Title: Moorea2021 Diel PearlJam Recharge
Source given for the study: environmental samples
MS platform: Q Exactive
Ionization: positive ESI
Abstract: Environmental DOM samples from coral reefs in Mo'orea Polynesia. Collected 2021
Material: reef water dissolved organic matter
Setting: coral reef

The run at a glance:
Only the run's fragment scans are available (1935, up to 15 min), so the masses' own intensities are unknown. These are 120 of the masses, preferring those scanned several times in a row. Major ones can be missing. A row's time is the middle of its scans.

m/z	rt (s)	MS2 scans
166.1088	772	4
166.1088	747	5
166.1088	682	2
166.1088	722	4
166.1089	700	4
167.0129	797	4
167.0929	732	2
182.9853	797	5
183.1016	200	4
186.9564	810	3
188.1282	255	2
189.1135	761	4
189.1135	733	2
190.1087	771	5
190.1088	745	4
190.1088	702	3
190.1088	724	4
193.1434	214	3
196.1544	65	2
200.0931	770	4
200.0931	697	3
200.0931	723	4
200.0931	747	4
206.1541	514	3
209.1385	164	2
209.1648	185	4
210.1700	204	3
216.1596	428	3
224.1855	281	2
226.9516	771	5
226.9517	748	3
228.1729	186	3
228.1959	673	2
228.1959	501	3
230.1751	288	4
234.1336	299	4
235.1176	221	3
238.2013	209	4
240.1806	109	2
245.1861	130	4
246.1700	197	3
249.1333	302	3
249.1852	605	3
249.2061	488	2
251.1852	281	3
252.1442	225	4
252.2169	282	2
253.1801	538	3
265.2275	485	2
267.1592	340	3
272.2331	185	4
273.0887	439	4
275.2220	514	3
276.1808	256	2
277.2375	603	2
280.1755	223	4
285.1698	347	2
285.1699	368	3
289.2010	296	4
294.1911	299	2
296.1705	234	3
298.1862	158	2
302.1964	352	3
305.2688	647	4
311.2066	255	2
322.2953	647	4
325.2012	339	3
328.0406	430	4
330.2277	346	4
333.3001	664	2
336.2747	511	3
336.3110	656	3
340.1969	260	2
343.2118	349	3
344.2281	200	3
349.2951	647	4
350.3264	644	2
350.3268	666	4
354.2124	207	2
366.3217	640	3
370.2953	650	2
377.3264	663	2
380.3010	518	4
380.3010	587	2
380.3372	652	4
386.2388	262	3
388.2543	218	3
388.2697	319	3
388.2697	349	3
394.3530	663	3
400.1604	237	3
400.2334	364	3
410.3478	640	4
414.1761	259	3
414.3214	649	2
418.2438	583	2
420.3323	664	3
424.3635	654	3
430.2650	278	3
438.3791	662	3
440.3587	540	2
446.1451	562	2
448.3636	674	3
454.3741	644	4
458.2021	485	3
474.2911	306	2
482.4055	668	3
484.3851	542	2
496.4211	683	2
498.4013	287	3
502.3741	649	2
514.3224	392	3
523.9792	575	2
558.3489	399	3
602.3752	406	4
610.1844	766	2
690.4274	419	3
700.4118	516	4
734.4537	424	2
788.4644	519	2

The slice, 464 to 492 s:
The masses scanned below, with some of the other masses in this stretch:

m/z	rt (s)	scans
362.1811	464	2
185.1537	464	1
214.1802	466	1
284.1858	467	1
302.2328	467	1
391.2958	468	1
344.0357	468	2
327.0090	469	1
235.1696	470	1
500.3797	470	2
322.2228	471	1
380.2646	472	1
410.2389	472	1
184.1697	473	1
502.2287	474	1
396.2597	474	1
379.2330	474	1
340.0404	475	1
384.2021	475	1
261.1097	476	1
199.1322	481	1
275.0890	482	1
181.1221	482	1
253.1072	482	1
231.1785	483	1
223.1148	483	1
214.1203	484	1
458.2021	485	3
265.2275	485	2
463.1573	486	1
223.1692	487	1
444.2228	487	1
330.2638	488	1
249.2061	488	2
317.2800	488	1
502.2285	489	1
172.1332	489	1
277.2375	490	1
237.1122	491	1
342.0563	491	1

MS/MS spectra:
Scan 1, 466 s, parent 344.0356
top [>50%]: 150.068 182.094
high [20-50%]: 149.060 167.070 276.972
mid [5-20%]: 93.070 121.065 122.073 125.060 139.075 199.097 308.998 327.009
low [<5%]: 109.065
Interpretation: Precursor loses NH3 to 327.009. Low-mass fragments fit 125.060 C7H9O2+, 121.065 C8H9O+, 93.070 C7H9+. Tentative formulas, best first: C14H15ClNO5S+, score 0.37.

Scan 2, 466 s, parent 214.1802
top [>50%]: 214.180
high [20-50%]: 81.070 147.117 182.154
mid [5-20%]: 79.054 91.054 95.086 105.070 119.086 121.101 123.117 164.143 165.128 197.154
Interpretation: Ion formula C12H24NO2+; adduct and structure open. Confidence 1.00.

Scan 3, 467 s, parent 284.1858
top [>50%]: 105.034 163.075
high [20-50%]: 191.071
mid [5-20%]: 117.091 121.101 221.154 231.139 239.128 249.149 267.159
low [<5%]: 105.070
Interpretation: Precursor loses NH3 to 267.159, H2O + NH3 to 249.149. Ion C15H26NO4+, likely [M+NH4]+ of C15H22O4; structure open. Much of the strong signal is not assigned to this ion.

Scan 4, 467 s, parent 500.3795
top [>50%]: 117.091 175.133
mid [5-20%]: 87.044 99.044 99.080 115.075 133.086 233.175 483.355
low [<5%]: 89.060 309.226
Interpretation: Assigned product ions: 483.355 C24H51O9+, 233.175 C12H25O4+, 175.133 C9H19O3+, 117.091 C6H13O2+, 115.075 C6H11O2+, 99.080 C6H11O+. [M+NH4]+ of C24H50O9, probably PPG (8), CC(O)COC(C)COC(C)COC(C)COC(C)COC(C)COC(C)COC(C)CO. Confidence 0.76. Likely class: Organooxygen compounds.
Structure candidates for C24H50O9 [M+NH4]+, most likely first:
PPG (8), CC(O)COC(C)COC(C)COC(C)COC(C)COC(C)COC(C)COC(C)CO, p=76%
OCCCOCCCOCCCOCCCOCCCOCCCOCCCOCCCO, p=5%
CC(O)COC(C)COC(C)COC(C)COCC(C)OCC(C)OCC(C)OCC(C)O, p=4%
other, p=15%

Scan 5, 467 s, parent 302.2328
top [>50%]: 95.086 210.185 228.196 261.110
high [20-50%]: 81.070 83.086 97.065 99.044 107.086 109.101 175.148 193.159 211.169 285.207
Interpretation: Ion formula C16H32NO4+; adduct and structure open. Confidence 0.90.

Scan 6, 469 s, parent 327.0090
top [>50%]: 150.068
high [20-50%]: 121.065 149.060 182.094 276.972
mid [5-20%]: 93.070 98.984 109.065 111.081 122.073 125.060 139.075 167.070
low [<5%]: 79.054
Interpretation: Low-mass fragments fit 125.060 C7H9O2+, 121.065 C8H9O+, 111.081 C7H11O+, 109.065 C7H9O+, 93.070 C7H9+. Tentative formulas, best first: C14H12ClO5S+, score 0.10.

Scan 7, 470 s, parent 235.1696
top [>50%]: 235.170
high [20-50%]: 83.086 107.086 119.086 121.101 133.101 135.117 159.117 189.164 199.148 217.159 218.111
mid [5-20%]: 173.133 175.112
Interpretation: Precursor loses H2O to 217.159, 2 H2O to 199.148, CH2O2 to 189.164. Ion C15H23O2+, likely [M+H]+ of C15H22O2; structure open. Confidence 0.84.
Structure candidates for C15H22O2 [M+H]+, most likely first:
Valerenic acid, CC(=CC1CCC(C)C2CCC(C)=C12)C(=O)O, p=45%
CC=CC1C2C(C)OC(=O)C2C=C(C)C1(C)C, p=4%
other, p=51%

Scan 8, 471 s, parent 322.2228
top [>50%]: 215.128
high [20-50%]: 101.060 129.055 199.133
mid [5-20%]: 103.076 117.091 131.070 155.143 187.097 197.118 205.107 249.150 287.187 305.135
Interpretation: Best ion formula, uncertain: C15H32NO6+. This spectrum alone may not be enough to confirm it. Much of the strong signal is not assigned to this ion.

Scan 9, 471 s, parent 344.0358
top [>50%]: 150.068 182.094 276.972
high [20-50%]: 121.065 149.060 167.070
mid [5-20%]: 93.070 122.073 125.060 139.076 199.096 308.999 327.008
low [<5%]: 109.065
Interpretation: Precursor loses NH3 to 327.008. Low-mass fragments fit 125.060 C7H9O2+, 121.065 C8H9O+, 93.070 C7H9+. Tentative formulas, best first: C14H15ClNO5S+, score 0.32.

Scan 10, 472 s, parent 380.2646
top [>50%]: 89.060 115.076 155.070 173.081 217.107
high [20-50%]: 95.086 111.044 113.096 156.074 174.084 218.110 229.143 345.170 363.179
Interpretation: Ion C18H38NO7+, likely [M+NH4]+ of C18H34O7; structure open. Confidence 0.97.

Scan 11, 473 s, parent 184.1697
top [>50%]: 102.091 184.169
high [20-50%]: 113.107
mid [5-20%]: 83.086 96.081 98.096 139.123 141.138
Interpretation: Ion C11H22NO+, likely [M+H]+ of C11H21NO; structure open. Confidence 0.93.

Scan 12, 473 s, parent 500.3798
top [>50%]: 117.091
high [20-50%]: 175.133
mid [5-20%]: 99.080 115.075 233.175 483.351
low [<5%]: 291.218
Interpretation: Peaks explained: 175.133 C9H19O3+, 117.091 C6H13O2+. [M+NH4]+ of C24H50O9, probably PPG (8), CC(O)COC(C)COC(C)COC(C)COC(C)COC(C)COC(C)COC(C)CO. Confidence 0.77. Likely class: Organooxygen compounds.
Structure candidates for C24H50O9 [M+NH4]+, most likely first:
PPG (8), CC(O)COC(C)COC(C)COC(C)COC(C)COC(C)COC(C)COC(C)CO, p=77%
OCCCOCCCOCCCOCCCOCCCOCCCOCCCOCCCO, p=5%
CC(O)COC(C)COC(C)COC(C)COCC(C)OCC(C)OCC(C)OCC(C)O, p=4%
other, p=14%

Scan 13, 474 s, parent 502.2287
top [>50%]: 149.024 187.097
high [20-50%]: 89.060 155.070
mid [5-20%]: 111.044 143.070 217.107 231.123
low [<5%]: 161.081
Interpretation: Ion C23H36NO11+, likely [M+NH4]+ of C23H32O11; structure open. Confidence 0.88.

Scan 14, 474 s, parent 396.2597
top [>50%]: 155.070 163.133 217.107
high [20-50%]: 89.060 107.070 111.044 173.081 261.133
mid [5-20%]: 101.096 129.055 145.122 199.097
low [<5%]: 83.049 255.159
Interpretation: Peaks explained: 217.107 C10H17O5+, 173.081 C8H13O4+, 163.133 C8H19O3+, 155.070 C8H11O3+. Ion C18H38NO8+, likely [M+NH4]+ of C18H34O8; structure open. Confidence 1.00.
Structure candidates for C18H34O8 [M+NH4]+, most likely first:
CCCCOCCOCCOC(=O)CCCCC(=O)OCCOCCO (in silico), p=19%
other, p=81%

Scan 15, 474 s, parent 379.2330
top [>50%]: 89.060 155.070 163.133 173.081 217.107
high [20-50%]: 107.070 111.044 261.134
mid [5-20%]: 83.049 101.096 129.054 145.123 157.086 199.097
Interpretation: Elutes with scan 14, and the two masses fit one molecule, C18H34O8, as [M+NH4]+ there and [M+H]+ here. That would make the ion C18H35O8+.
Structure candidates for C18H34O8 [M+H]+, most likely first:
CCCCOCCOCCOC(=O)CCCCC(=O)OCCOCCO (in silico), p=17%
CCCCOCCOCCOCCOCCOC(=O)CCCCC(=O)O, p=4%
other, p=79%

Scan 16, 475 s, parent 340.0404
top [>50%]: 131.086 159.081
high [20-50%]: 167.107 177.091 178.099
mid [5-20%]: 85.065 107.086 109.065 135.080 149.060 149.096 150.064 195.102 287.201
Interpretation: Low-mass fragments fit 131.086 C10H11+, 109.065 C7H9O+, 107.086 C8H11+, 85.065 C5H9O+. Tentative formulas, best first: C15H15ClNO4S+, score 0.30.

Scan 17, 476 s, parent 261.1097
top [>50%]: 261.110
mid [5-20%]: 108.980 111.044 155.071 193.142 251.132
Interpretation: Ion formula C13H18NaO4+; adduct and structure open. Another ion of the same compound would help confirm this.

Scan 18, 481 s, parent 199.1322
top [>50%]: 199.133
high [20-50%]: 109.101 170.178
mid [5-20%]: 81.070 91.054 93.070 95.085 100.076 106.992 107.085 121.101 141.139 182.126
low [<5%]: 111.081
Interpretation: Peaks explained: 109.101 C8H13+, 81.070 C6H9+. Ion formula C11H19O3+; adduct and structure open. Confidence 1.00.

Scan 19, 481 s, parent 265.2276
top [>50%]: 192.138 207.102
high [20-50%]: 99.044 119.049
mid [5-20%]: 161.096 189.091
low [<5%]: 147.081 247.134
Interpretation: Best ion formula, uncertain: C16H29N2O+. This spectrum alone may not be enough to confirm it. Confidence 0.64.

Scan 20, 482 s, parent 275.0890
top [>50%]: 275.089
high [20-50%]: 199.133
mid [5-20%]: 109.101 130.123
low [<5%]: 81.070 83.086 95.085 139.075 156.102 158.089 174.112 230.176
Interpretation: Ion formula C13H16NaO5+; adduct and structure open. Another ion of the same compound would help confirm this.

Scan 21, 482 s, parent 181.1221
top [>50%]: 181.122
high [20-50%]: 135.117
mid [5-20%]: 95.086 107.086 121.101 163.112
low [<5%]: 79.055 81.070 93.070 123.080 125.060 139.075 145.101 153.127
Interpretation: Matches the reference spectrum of Dihydroactinidiolide. Formula C11H16O2, ion [M+H]+, structure CC1(C)CCCC2(C)OC(=O)C=C12. Compound class: Organoheterocyclic compounds > Benzofurans.

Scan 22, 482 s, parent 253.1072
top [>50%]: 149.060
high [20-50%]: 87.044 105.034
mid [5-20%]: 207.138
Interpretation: Ion C13H17O5+, likely [M+H]+ of C13H16O5; structure open. Confidence 0.99.
Structure candidates for C13H16O5 [M+H]+, most likely first:
2-(2-acetyloxyethoxy)ethyl benzoate, CC(=O)OCCOCCOC(=O)c1ccccc1 (in silico), p=17%
2-hydroxyethyl 2-(2-phenyl-1,3-dioxolan-2-yl)acetate, O=C(CC1(c2ccccc2)OCCO1)OCCO, p=5%
other, p=78%

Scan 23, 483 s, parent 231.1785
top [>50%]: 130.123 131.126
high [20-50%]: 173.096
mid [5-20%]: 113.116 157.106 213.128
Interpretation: Ion formula C12H24NO3+; adduct and structure open. The selected precursor is its M+1 isotope peak.

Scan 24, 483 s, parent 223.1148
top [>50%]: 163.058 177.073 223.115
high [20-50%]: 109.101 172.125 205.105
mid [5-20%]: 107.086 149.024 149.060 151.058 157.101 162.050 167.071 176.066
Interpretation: Precursor loses H2O to 205.105, C2H6O to 177.073. Fragment formulas: 205.105 C13H17S+, 177.073 C11H13S+, 163.058 C10H11S+, 109.101 C8H13+. Ion C13H19OS+, likely [M+H]+ of C13H18OS; structure open. Confidence 0.89. Likely class: Thiophenols.

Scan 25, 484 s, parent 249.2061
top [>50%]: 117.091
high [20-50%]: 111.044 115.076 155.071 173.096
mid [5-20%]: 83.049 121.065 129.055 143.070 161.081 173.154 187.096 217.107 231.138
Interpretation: Fragments: 173.154 C10H21O2+, 117.091 C6H13O2+, 115.076 C6H11O2+, 83.049 C5H7O+. Ion C13H29O4+, likely [M+H]+ of C13H28O4; structure open.

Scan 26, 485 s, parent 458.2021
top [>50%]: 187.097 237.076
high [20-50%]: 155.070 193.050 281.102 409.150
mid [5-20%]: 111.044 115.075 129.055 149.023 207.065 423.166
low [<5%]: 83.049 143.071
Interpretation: Precursor loses H2O + NH3 to 423.166. Fragment formulas: 409.150 C20H25O9+, 281.102 C14H17O6+, 237.076 C12H13O5+, 187.097 C9H15O4+. Ion C21H32NO10+, likely [M+NH4]+ of C21H28O10; structure open. Confidence 0.87.

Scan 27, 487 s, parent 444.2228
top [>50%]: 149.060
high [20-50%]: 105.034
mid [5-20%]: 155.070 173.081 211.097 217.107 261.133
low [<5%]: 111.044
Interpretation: Ion C21H34NO9+, likely [M+NH4]+ of C21H30O9; structure open. Confidence 1.00. Likely class: Benzene and substituted derivatives.
Structure candidates for C21H30O9 [M+NH4]+, most likely first:
O=C(CCCCC(=O)OCCOCCOC(=O)c1ccccc1)OCCOCCO (in silico), p=13%
O=C(O)CCCCC(=O)OCCOCCOCCOCCOC(=O)c1ccccc1, p=8%
other, p=79%

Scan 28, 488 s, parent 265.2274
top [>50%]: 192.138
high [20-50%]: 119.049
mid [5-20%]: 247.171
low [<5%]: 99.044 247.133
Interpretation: Best ion formula, uncertain: C16H29N2O+. This spectrum alone may not be enough to confirm it. Confidence 0.65.

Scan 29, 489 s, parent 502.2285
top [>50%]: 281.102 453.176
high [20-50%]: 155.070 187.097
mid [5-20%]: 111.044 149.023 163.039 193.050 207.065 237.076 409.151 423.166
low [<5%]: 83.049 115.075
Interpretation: Ion C23H36NO11+, likely [M+NH4]+ of C23H32O11; structure open. Confidence 0.91.

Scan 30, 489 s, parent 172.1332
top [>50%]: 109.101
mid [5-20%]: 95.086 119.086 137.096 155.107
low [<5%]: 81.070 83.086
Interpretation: Fragments: 155.107 C9H15O2+, 119.086 C9H11+, 109.101 C8H13+. Ion formula C9H18NO2+; adduct and structure open. Confidence 1.00.

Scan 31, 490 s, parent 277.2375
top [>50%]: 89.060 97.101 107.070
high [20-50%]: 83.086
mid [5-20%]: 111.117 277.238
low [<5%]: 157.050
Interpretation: Ion C15H33O4+, likely [M+H]+ of C15H32O4; structure open. Confidence 0.99.
Structure candidates for C15H32O4 [M+H]+, most likely first:
OCCCCCCCCCCCOCCOCCO (in silico), p=7%
1-[2-(2-hydroxyethoxy)ethoxy]undecan-2-ol, CCCCCCCCCC(O)COCCOCCO, p=6%
other, p=87%

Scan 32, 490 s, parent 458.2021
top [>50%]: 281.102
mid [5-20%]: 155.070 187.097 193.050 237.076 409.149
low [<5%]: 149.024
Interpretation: Fragment formulas: 409.149 C20H25O9+, 281.102 C14H17O6+, 237.076 C12H13O5+, 193.050 C10H9O4+. Ion C21H32NO10+, likely [M+NH4]+ of C21H28O10; structure open. Confidence 0.83.

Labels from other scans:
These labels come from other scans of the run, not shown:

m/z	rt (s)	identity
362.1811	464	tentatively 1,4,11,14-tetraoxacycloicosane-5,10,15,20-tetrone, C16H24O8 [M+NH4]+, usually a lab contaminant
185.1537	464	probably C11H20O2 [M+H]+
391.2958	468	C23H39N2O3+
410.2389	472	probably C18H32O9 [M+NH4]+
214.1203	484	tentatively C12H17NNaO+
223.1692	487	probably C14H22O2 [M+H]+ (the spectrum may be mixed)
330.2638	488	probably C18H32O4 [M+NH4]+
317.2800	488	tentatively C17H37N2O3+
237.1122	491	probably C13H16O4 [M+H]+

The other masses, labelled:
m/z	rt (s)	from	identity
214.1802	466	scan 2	C12H24NO2+
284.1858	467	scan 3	probably C15H22O4 [M+NH4]+ (the spectrum may be mixed)
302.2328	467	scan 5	C16H32NO4+
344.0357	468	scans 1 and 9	no label
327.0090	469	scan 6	no label
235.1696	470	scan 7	probably C15H22O2 [M+H]+
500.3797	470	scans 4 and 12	likely PPG (8), C24H50O9 [M+NH4]+, usually a lab contaminant
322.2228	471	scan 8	tentatively C15H32NO6+ (the spectrum may be mixed)
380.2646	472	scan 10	probably C18H34O7 [M+NH4]+
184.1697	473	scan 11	probably C11H21NO [M+H]+
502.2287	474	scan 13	probably C23H32O11 [M+NH4]+
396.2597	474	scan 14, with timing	probably [M+NH4]+ of the molecule that gives 379.2330 (C18H34O8)
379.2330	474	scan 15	probably C18H34O8 [M+H]+
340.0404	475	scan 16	no label
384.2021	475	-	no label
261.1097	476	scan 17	probably C13H18NaO4+
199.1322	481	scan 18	C11H19O3+
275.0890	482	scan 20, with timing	probably [M+Na]+ of the molecule that gives 253.1072 (C13H16O5)
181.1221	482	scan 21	putatively Dihydroactinidiolide, C11H16O2 [M+H]+
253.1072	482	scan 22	probably C13H16O5 [M+H]+
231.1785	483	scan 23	perhaps an isotope peak of C12H24NO3+
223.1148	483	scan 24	probably C13H18OS [M+H]+
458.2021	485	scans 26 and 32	probably C21H28O10 [M+NH4]+
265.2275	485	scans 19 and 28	tentatively C16H29N2O+
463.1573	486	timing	probably [M+Na]+ of the molecule that gives 458.2021 (C21H28O10)
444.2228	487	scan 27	probably C21H30O9 [M+NH4]+
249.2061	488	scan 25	probably C13H28O4 [M+H]+
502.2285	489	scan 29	probably C23H32O11 [M+NH4]+
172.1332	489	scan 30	C9H18NO2+
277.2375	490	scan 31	probably C15H32O4 [M+H]+
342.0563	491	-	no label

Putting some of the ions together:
- At 474 s, 2 masses probably come from one molecule, C18H34O8: 379.2330 [M+H]+ and 396.2597 [M+NH4]+.
- At 482 s, 2 masses probably come from one molecule, C13H16O5: 253.1072 [M+H]+ and 275.0890 [M+Na]+.
- At 485 s, 2 masses probably come from one molecule, C21H28O10: 458.2021 [M+NH4]+ and 463.1573 [M+Na]+.